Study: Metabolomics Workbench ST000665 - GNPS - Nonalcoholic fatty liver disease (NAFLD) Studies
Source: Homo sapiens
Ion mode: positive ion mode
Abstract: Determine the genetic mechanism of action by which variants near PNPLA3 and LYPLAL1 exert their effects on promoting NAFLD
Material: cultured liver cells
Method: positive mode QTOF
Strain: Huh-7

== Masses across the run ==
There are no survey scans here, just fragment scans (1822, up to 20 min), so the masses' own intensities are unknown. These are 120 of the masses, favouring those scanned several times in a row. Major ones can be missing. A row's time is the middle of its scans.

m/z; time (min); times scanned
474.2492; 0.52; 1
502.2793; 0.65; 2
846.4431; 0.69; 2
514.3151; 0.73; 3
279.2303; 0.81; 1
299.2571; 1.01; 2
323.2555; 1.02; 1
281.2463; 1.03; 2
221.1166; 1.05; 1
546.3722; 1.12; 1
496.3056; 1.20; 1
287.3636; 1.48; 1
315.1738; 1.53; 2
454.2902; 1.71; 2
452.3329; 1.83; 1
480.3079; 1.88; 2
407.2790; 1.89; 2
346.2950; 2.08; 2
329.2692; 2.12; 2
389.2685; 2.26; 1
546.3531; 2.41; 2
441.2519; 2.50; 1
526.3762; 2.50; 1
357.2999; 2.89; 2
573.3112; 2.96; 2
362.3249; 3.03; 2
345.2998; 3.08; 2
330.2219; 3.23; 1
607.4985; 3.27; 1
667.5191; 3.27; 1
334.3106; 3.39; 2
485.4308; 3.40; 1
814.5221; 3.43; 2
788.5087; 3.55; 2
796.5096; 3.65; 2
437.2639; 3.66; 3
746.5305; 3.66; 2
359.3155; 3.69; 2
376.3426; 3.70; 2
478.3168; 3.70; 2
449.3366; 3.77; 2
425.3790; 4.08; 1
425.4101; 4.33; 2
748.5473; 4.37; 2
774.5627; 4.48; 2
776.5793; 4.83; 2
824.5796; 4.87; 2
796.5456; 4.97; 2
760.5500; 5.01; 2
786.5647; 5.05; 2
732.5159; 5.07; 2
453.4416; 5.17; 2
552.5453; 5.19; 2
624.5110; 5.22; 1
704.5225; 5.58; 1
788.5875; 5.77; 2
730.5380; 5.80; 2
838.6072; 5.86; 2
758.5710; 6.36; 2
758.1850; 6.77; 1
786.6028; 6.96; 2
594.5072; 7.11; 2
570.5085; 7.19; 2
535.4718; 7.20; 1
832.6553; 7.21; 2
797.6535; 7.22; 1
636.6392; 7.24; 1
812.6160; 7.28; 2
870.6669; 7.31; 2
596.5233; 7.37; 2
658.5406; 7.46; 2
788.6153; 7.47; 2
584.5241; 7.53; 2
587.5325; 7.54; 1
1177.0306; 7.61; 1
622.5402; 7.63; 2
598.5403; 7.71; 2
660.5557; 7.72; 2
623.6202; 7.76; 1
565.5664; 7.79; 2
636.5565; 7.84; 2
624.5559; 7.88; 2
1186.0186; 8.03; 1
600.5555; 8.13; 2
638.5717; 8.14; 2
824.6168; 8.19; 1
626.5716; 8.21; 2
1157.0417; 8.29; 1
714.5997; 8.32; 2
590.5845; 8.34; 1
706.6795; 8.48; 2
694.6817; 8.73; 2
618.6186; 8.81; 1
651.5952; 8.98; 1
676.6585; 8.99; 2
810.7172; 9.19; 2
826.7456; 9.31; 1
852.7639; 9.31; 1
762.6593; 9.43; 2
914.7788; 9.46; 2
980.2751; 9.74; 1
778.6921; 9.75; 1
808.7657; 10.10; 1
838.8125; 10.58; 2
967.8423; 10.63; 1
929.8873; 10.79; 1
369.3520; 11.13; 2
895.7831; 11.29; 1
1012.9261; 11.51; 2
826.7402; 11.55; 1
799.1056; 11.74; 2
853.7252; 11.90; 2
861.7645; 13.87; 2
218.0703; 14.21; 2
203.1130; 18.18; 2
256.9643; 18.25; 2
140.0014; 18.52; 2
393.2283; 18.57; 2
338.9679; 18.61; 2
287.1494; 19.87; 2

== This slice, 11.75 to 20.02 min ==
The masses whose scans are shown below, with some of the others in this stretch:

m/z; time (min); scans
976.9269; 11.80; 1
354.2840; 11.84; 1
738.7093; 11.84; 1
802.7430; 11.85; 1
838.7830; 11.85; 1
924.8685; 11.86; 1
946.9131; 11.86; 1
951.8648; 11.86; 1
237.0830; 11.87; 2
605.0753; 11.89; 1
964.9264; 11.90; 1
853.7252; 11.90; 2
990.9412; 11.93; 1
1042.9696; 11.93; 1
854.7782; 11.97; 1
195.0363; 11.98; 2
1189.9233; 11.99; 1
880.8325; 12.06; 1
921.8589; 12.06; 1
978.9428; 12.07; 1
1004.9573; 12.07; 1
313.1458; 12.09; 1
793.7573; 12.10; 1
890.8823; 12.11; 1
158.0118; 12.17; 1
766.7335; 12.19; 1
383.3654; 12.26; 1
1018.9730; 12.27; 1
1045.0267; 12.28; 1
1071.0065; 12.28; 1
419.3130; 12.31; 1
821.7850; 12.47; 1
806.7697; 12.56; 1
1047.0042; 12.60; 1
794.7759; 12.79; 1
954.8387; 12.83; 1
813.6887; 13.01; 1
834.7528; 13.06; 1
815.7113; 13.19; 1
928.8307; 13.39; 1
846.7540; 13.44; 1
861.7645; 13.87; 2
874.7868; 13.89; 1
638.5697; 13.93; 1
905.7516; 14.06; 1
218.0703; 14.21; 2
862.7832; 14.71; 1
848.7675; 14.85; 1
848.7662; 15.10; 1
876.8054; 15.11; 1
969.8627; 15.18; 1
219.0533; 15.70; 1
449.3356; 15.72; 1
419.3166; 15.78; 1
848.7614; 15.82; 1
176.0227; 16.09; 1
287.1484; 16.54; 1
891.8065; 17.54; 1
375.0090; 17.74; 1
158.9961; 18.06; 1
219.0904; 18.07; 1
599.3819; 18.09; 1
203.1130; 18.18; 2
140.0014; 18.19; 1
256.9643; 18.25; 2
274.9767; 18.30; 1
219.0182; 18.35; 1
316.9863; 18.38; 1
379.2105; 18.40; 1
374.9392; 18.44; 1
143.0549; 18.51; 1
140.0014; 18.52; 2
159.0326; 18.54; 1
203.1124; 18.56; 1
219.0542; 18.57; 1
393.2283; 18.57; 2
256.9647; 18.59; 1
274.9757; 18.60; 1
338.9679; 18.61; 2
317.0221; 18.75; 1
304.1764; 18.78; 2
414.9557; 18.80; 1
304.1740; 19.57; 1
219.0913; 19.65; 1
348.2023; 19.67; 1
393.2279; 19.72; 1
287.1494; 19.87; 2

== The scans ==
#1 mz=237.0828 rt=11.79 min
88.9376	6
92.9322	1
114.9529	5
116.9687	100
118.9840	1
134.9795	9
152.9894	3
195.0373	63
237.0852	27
Likely inorganic or metal-containing ion.

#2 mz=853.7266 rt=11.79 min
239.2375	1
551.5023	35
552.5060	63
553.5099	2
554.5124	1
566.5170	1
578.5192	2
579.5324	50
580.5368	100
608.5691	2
Ion formula probably C53H98NaO6+. This spectrum alone may not be enough to confirm it.

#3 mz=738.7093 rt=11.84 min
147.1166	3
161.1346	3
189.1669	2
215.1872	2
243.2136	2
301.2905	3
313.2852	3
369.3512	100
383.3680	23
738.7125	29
Fragments are those of a cholesteryl ester. Mass fits CE 23:1, C50H88O2, as [M+NH4]+.
Peak formulas, by exact mass:
- 369.3512: C27H45+
- 383.3680: C28H47+
- 738.7125: precursor

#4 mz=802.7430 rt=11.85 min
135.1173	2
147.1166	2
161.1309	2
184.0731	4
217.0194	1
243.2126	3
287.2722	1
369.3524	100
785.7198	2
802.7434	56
Tentatively the lipid CE 28:4 (C55H92O2, [M+NH4]+).
Peak formulas, by exact mass:
- 369.3524: C27H45+
- 802.7434: precursor

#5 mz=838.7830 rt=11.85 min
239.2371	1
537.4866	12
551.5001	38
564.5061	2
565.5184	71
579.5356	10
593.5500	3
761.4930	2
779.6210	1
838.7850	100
[M+NH4]+ of TG 49:0, C52H100O6 (rule-based lipid annotation).
Peak formulas, by exact mass:
- 537.4866: C34H65O4+
- 565.5184: C36H69O4+
- 579.5356: C37H71O4+
- 838.7850: precursor

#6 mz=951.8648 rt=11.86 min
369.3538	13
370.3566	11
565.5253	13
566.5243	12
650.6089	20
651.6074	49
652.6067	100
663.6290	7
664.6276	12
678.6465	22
Ion formula C61H116NaO5+; adduct and structure open. This ion alone may not settle the call.

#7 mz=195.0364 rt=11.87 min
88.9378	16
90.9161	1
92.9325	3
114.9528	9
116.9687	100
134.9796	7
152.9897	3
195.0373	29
Likely inorganic or metal-containing ion.

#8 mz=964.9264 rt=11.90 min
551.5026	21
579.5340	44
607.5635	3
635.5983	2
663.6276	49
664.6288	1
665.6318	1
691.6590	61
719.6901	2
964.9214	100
triacylglycerol; TG 58:0; C61H118O6; [M+NH4]+.
Peak formulas, by exact mass:
- 551.5026: C35H67O4+
- 579.5340: C37H71O4+
- 607.5635: C39H75O4+
- 663.6276: C43H83O4+
- 691.6590: C45H87O4+
- 964.9214: precursor

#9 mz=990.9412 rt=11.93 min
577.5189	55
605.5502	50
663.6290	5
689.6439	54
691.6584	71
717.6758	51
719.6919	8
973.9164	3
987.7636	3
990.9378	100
Level 3: TG 60:1 | C63H120O6 | [M+NH4]+.
Peak formulas, by exact mass:
- 577.5189: C37H69O4+
- 605.5502: C39H73O4+
- 663.6290: C43H83O4+
- 689.6439: C45H85O4+
- 691.6584: C45H87O4+
- 717.6758: C47H89O4+
- 719.6919: C47H91O4+
- 973.9164: C63H121O6+
- 990.9378: precursor

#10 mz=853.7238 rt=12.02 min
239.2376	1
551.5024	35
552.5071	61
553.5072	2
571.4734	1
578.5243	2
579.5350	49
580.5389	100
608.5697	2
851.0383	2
Ion formula probably C53H98NaO6+. This ion alone may not settle the call.

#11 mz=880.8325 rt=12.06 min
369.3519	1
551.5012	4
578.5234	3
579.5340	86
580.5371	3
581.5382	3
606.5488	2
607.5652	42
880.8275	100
Level 3: TG 52:0 | C55H106O6 | [M+NH4]+.
Peak formulas, by exact mass:
- 551.5012: C35H67O4+
- 579.5340: C37H71O4+
- 607.5652: C39H75O4+
- 880.8275: precursor

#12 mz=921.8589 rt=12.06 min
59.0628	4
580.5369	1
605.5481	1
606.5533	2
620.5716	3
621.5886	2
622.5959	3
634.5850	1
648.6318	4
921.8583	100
Ion formula C57H113N2O6+; adduct and structure open. This ion alone may not settle the call.

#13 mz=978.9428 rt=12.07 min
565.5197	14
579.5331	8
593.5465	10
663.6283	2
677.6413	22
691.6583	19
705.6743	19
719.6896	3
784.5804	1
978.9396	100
Level 3: TG 59:0 | C62H120O6 | [M+NH4]+.
Peak formulas, by exact mass:
- 565.5197: C36H69O4+
- 579.5331: C37H71O4+
- 663.6283: C43H83O4+
- 677.6413: C44H85O4+
- 691.6583: C45H87O4+
- 705.6743: C46H89O4+
- 719.6896: C47H91O4+
- 978.9396: precursor

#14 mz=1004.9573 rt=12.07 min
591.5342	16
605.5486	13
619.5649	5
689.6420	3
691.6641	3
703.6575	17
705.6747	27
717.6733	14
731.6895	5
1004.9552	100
triacylglycerol; TG 61:1; C64H122O6; [M+NH4]+.
Peak formulas, by exact mass:
- 591.5342: C38H71O4+
- 605.5486: C39H73O4+
- 619.5649: C40H75O4+
- 689.6420: C45H85O4+
- 691.6641: C45H87O4+
- 703.6575: C46H87O4+
- 705.6747: C46H89O4+
- 717.6733: C47H89O4+
- 731.6895: C48H91O4+
- 1004.9552: precursor

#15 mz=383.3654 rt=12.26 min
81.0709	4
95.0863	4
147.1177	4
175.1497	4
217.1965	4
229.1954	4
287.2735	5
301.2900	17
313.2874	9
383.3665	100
Ion formula C28H47+; adduct and structure open.
Peak formulas, by exact mass:
- 81.0709: C6H9+
- 95.0863: C7H11+
- 147.1177: C11H15+
- 217.1965: C16H25+
- 229.1954: C17H25+
- 287.2735: C21H35+
- 301.2900: C22H37+
- 383.3665: precursor

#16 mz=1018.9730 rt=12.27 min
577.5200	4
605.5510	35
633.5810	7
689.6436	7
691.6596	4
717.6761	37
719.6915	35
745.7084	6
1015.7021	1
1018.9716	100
Lipid: TG 62:1 (C65H124O6, [M+NH4]+). Sum composition; the individual chains are not resolved.
Peak formulas, by exact mass:
- 577.5200: C37H69O4+
- 605.5510: C39H73O4+
- 633.5810: C41H77O4+
- 689.6436: C45H85O4+
- 691.6596: C45H87O4+
- 717.6761: C47H89O4+
- 719.6915: C47H91O4+
- 745.7084: C49H93O4+
- 1018.9716: precursor

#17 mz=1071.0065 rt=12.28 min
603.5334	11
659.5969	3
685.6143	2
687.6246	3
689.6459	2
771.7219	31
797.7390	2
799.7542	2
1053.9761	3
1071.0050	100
Ion formula probably C69H132NO6+.
Peak formulas, by exact mass:
- 603.5334: C39H71O4+
- 659.5969: C43H79O4+
- 685.6143: C45H81O4+
- 689.6459: C45H85O4+
- 771.7219: C51H95O4+
- 797.7390: C53H97O4+
- 799.7542: C53H99O4+
- 1053.9761: C69H129O6+
- 1071.0050: precursor

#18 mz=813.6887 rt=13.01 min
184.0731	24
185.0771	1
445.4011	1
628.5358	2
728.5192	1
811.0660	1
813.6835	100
[M+H]+ of SM 42:2;O2, C47H93N2O6P (rule-based lipid annotation). Only the total of carbons and double bonds is known.
Peak formulas, by exact mass:
- 184.0731: C5H15NO4P+
- 813.6835: precursor

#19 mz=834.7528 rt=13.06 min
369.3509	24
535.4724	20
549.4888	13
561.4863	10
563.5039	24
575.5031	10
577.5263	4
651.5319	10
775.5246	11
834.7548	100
Lipid: TG 49:2 (C52H96O6, [M+NH4]+).
Peak formulas, by exact mass:
- 369.3509: C27H45+
- 535.4724: C34H63O4+
- 549.4888: C35H65O4+
- 561.4863: C36H65O4+
- 563.5039: C36H67O4+
- 575.5031: C37H67O4+
- 834.7548: precursor

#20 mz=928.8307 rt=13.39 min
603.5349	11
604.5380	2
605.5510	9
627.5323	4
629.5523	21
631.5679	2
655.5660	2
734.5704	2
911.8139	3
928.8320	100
[M+NH4]+ of TG 56:4, C59H106O6 (rule-based lipid annotation).
Peak formulas, by exact mass:
- 603.5349: C39H71O4+
- 605.5510: C39H73O4+
- 627.5323: C41H71O4+
- 629.5523: C41H73O4+
- 631.5679: C41H75O4+
- 655.5660: C43H75O4+
- 911.8139: C59H107O6+
- 928.8320: precursor

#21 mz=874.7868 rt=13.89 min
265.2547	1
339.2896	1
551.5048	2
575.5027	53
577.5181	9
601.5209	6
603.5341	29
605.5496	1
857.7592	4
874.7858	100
Lipid: TG 52:3 (C55H100O6, [M+NH4]+).
Peak formulas, by exact mass:
- 575.5027: C37H67O4+
- 577.5181: C37H69O4+
- 601.5209: C39H69O4+
- 603.5341: C39H71O4+
- 857.7592: C55H101O6+
- 874.7858: precursor

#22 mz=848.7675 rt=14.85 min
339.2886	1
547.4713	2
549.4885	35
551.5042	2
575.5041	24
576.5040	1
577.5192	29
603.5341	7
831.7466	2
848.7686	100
[M+NH4]+ of TG 50:2, C53H98O6 (rule-based lipid annotation).
Peak formulas, by exact mass:
- 547.4713: C35H63O4+
- 549.4885: C35H65O4+
- 551.5042: C35H67O4+
- 575.5041: C37H67O4+
- 577.5192: C37H69O4+
- 603.5341: C39H71O4+
- 831.7466: C53H99O6+
- 848.7686: precursor

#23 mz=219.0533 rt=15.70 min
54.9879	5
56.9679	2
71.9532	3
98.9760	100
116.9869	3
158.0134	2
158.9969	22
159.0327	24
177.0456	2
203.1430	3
Likely metal adduct ion.

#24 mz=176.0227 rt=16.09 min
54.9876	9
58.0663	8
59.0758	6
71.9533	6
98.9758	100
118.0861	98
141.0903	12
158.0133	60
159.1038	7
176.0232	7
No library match. Formula: undetermined. Mass differences fit H2O to 158.0133.

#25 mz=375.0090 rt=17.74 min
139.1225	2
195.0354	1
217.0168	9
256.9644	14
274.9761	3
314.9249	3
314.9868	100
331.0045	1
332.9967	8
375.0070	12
Likely inorganic or metal-containing ion.

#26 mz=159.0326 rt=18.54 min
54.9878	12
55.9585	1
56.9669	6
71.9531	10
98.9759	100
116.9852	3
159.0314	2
Likely inorganic or metal-containing ion.

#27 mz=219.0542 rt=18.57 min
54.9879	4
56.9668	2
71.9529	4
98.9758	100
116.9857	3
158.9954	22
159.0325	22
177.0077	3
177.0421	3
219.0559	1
Likely metal adduct ion.

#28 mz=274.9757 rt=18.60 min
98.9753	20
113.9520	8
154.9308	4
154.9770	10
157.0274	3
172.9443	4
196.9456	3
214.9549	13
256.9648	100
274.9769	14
Likely inorganic or metal-containing ion.

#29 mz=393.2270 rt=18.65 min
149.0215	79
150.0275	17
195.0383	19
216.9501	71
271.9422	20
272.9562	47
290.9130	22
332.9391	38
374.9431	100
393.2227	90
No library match. Formula: undetermined.

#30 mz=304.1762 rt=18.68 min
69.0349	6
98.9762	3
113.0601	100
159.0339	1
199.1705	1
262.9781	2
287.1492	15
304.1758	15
Tentatively C=C(C)C(=O)OCCOCCOCCOC(=O)C(=C)C or a related isomer (C14H22O6, [M+NH4]+).
Ranked candidates for C14H22O6 [M+NH4]+:
- 0.47 C=C(C)C(=O)OCCOCCOCCOC(=O)C(=C)C
- 0.53 other
Peak formulas, by exact mass:
- 113.0601: C6H9O2+
- 287.1492: C14H23O6+
- 304.1758: precursor

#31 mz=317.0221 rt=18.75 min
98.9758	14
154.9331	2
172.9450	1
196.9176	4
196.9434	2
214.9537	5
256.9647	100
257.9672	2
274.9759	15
Likely inorganic or metal-containing ion.

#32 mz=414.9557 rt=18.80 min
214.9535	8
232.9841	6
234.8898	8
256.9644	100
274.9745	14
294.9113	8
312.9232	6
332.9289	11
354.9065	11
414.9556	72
Likely inorganic or metal-containing ion.

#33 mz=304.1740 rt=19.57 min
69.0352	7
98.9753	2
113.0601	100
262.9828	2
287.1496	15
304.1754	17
Tentatively C=C(C)C(=O)OCCOCCOCCOC(=O)C(=C)C or a related isomer (C14H22O6, [M+NH4]+).
Ranked candidates for C14H22O6 [M+NH4]+:
- 0.47 C=C(C)C(=O)OCCOCCOCCOC(=O)C(=C)C
- 0.53 other
Peak formulas, by exact mass:
- 113.0601: C6H9O2+
- 287.1496: C14H23O6+
- 304.1754: precursor

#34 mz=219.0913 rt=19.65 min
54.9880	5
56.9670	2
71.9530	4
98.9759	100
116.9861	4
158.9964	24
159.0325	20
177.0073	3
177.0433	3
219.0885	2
Likely metal adduct ion.

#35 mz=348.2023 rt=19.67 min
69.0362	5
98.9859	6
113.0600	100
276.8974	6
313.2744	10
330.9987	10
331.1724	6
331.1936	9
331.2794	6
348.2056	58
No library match. Formula candidates: C16H30NO7+ 0.10.

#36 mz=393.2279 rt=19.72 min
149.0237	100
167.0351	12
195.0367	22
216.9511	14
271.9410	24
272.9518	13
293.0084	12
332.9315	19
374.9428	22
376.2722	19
Ion formula probably C22H33O6+.

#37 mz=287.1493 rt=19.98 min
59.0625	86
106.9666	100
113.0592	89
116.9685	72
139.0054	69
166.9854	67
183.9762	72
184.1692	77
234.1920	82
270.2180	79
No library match. Formula: undetermined.

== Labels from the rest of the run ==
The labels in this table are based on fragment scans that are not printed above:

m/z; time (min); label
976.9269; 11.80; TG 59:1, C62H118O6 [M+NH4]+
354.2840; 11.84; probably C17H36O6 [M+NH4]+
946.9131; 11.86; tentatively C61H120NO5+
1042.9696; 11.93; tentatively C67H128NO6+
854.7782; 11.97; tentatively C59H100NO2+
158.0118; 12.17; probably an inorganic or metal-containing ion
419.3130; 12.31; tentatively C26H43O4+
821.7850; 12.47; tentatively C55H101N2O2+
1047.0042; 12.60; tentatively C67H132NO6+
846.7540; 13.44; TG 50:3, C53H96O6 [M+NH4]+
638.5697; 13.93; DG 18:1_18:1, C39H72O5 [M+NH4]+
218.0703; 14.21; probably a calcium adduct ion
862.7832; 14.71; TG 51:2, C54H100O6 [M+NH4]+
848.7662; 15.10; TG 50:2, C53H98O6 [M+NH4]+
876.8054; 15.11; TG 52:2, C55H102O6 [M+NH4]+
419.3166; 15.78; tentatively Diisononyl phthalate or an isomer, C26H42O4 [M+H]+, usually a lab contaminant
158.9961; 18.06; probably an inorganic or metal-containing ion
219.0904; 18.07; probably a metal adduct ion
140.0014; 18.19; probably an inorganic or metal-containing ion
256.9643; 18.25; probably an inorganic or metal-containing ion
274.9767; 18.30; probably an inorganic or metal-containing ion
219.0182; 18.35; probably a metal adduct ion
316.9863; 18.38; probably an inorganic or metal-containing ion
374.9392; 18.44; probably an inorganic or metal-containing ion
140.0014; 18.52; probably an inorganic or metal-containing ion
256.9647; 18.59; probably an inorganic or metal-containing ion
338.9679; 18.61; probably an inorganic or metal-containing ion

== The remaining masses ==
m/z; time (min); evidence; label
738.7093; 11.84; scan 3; CE 23:1, C50H88O2 [M+NH4]+
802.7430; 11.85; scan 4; tentatively CE 28:4, C55H92O2 [M+NH4]+
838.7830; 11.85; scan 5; TG 49:0, C52H100O6 [M+NH4]+
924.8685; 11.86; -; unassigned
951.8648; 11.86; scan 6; probably C61H116NaO5+
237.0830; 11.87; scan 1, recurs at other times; probably an inorganic or metal-containing ion (perhaps background, or a peak's tail)
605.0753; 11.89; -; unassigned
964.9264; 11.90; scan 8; TG 58:0, C61H118O6 [M+NH4]+
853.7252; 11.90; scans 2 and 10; tentatively C53H98NaO6+
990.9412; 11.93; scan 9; TG 60:1, C63H120O6 [M+NH4]+
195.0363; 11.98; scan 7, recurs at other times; probably an inorganic or metal-containing ion (perhaps background, or a peak's tail)
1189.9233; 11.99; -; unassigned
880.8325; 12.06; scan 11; TG 52:0, C55H106O6 [M+NH4]+
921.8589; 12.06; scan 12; probably C57H113N2O6+
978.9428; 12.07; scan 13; TG 59:0, C62H120O6 [M+NH4]+
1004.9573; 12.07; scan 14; TG 61:1, C64H122O6 [M+NH4]+
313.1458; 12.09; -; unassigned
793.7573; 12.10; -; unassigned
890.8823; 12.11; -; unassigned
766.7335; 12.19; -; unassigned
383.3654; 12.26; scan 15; C28H47+
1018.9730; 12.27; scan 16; TG 62:1, C65H124O6 [M+NH4]+
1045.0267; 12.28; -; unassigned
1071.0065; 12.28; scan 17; tentatively C69H132NO6+
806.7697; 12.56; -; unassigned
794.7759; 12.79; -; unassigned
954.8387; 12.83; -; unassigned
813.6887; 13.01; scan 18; SM 42:2;O2, C47H93N2O6P [M+H]+
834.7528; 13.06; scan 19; TG 49:2, C52H96O6 [M+NH4]+
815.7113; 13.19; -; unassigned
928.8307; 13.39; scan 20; TG 56:4, C59H106O6 [M+NH4]+
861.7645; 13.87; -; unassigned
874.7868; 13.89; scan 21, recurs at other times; TG 52:3, C55H100O6 [M+NH4]+ (perhaps background, or a peak's tail)
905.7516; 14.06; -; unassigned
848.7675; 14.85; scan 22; TG 50:2, C53H98O6 [M+NH4]+
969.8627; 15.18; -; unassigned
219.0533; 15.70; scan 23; probably a metal adduct ion
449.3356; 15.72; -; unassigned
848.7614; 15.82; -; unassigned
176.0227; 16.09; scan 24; unassigned
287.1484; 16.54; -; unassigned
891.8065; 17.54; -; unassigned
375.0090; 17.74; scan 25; probably an inorganic or metal-containing ion
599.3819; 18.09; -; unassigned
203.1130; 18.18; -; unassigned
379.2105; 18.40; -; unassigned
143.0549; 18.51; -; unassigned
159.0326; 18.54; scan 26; probably an inorganic or metal-containing ion
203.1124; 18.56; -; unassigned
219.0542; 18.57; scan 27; probably a metal adduct ion
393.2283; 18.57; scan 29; unassigned
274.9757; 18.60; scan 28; probably an inorganic or metal-containing ion
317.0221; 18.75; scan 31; probably an inorganic or metal-containing ion
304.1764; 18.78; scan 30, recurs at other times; tentatively C=C(C)C(=O)OCCOCCOCCOC(=O)C(=C)C or an isomer, C14H22O6 [M+NH4]+, usually a lab contaminant (perhaps background, or a peak's tail)
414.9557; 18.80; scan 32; probably an inorganic or metal-containing ion
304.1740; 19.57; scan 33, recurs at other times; tentatively C=C(C)C(=O)OCCOCCOCCOC(=O)C(=C)C or an isomer, C14H22O6 [M+NH4]+, usually a lab contaminant (perhaps background, or a peak's tail)
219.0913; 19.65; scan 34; probably a metal adduct ion
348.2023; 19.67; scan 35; unassigned
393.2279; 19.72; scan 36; tentatively C22H33O6+
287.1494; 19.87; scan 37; unassigned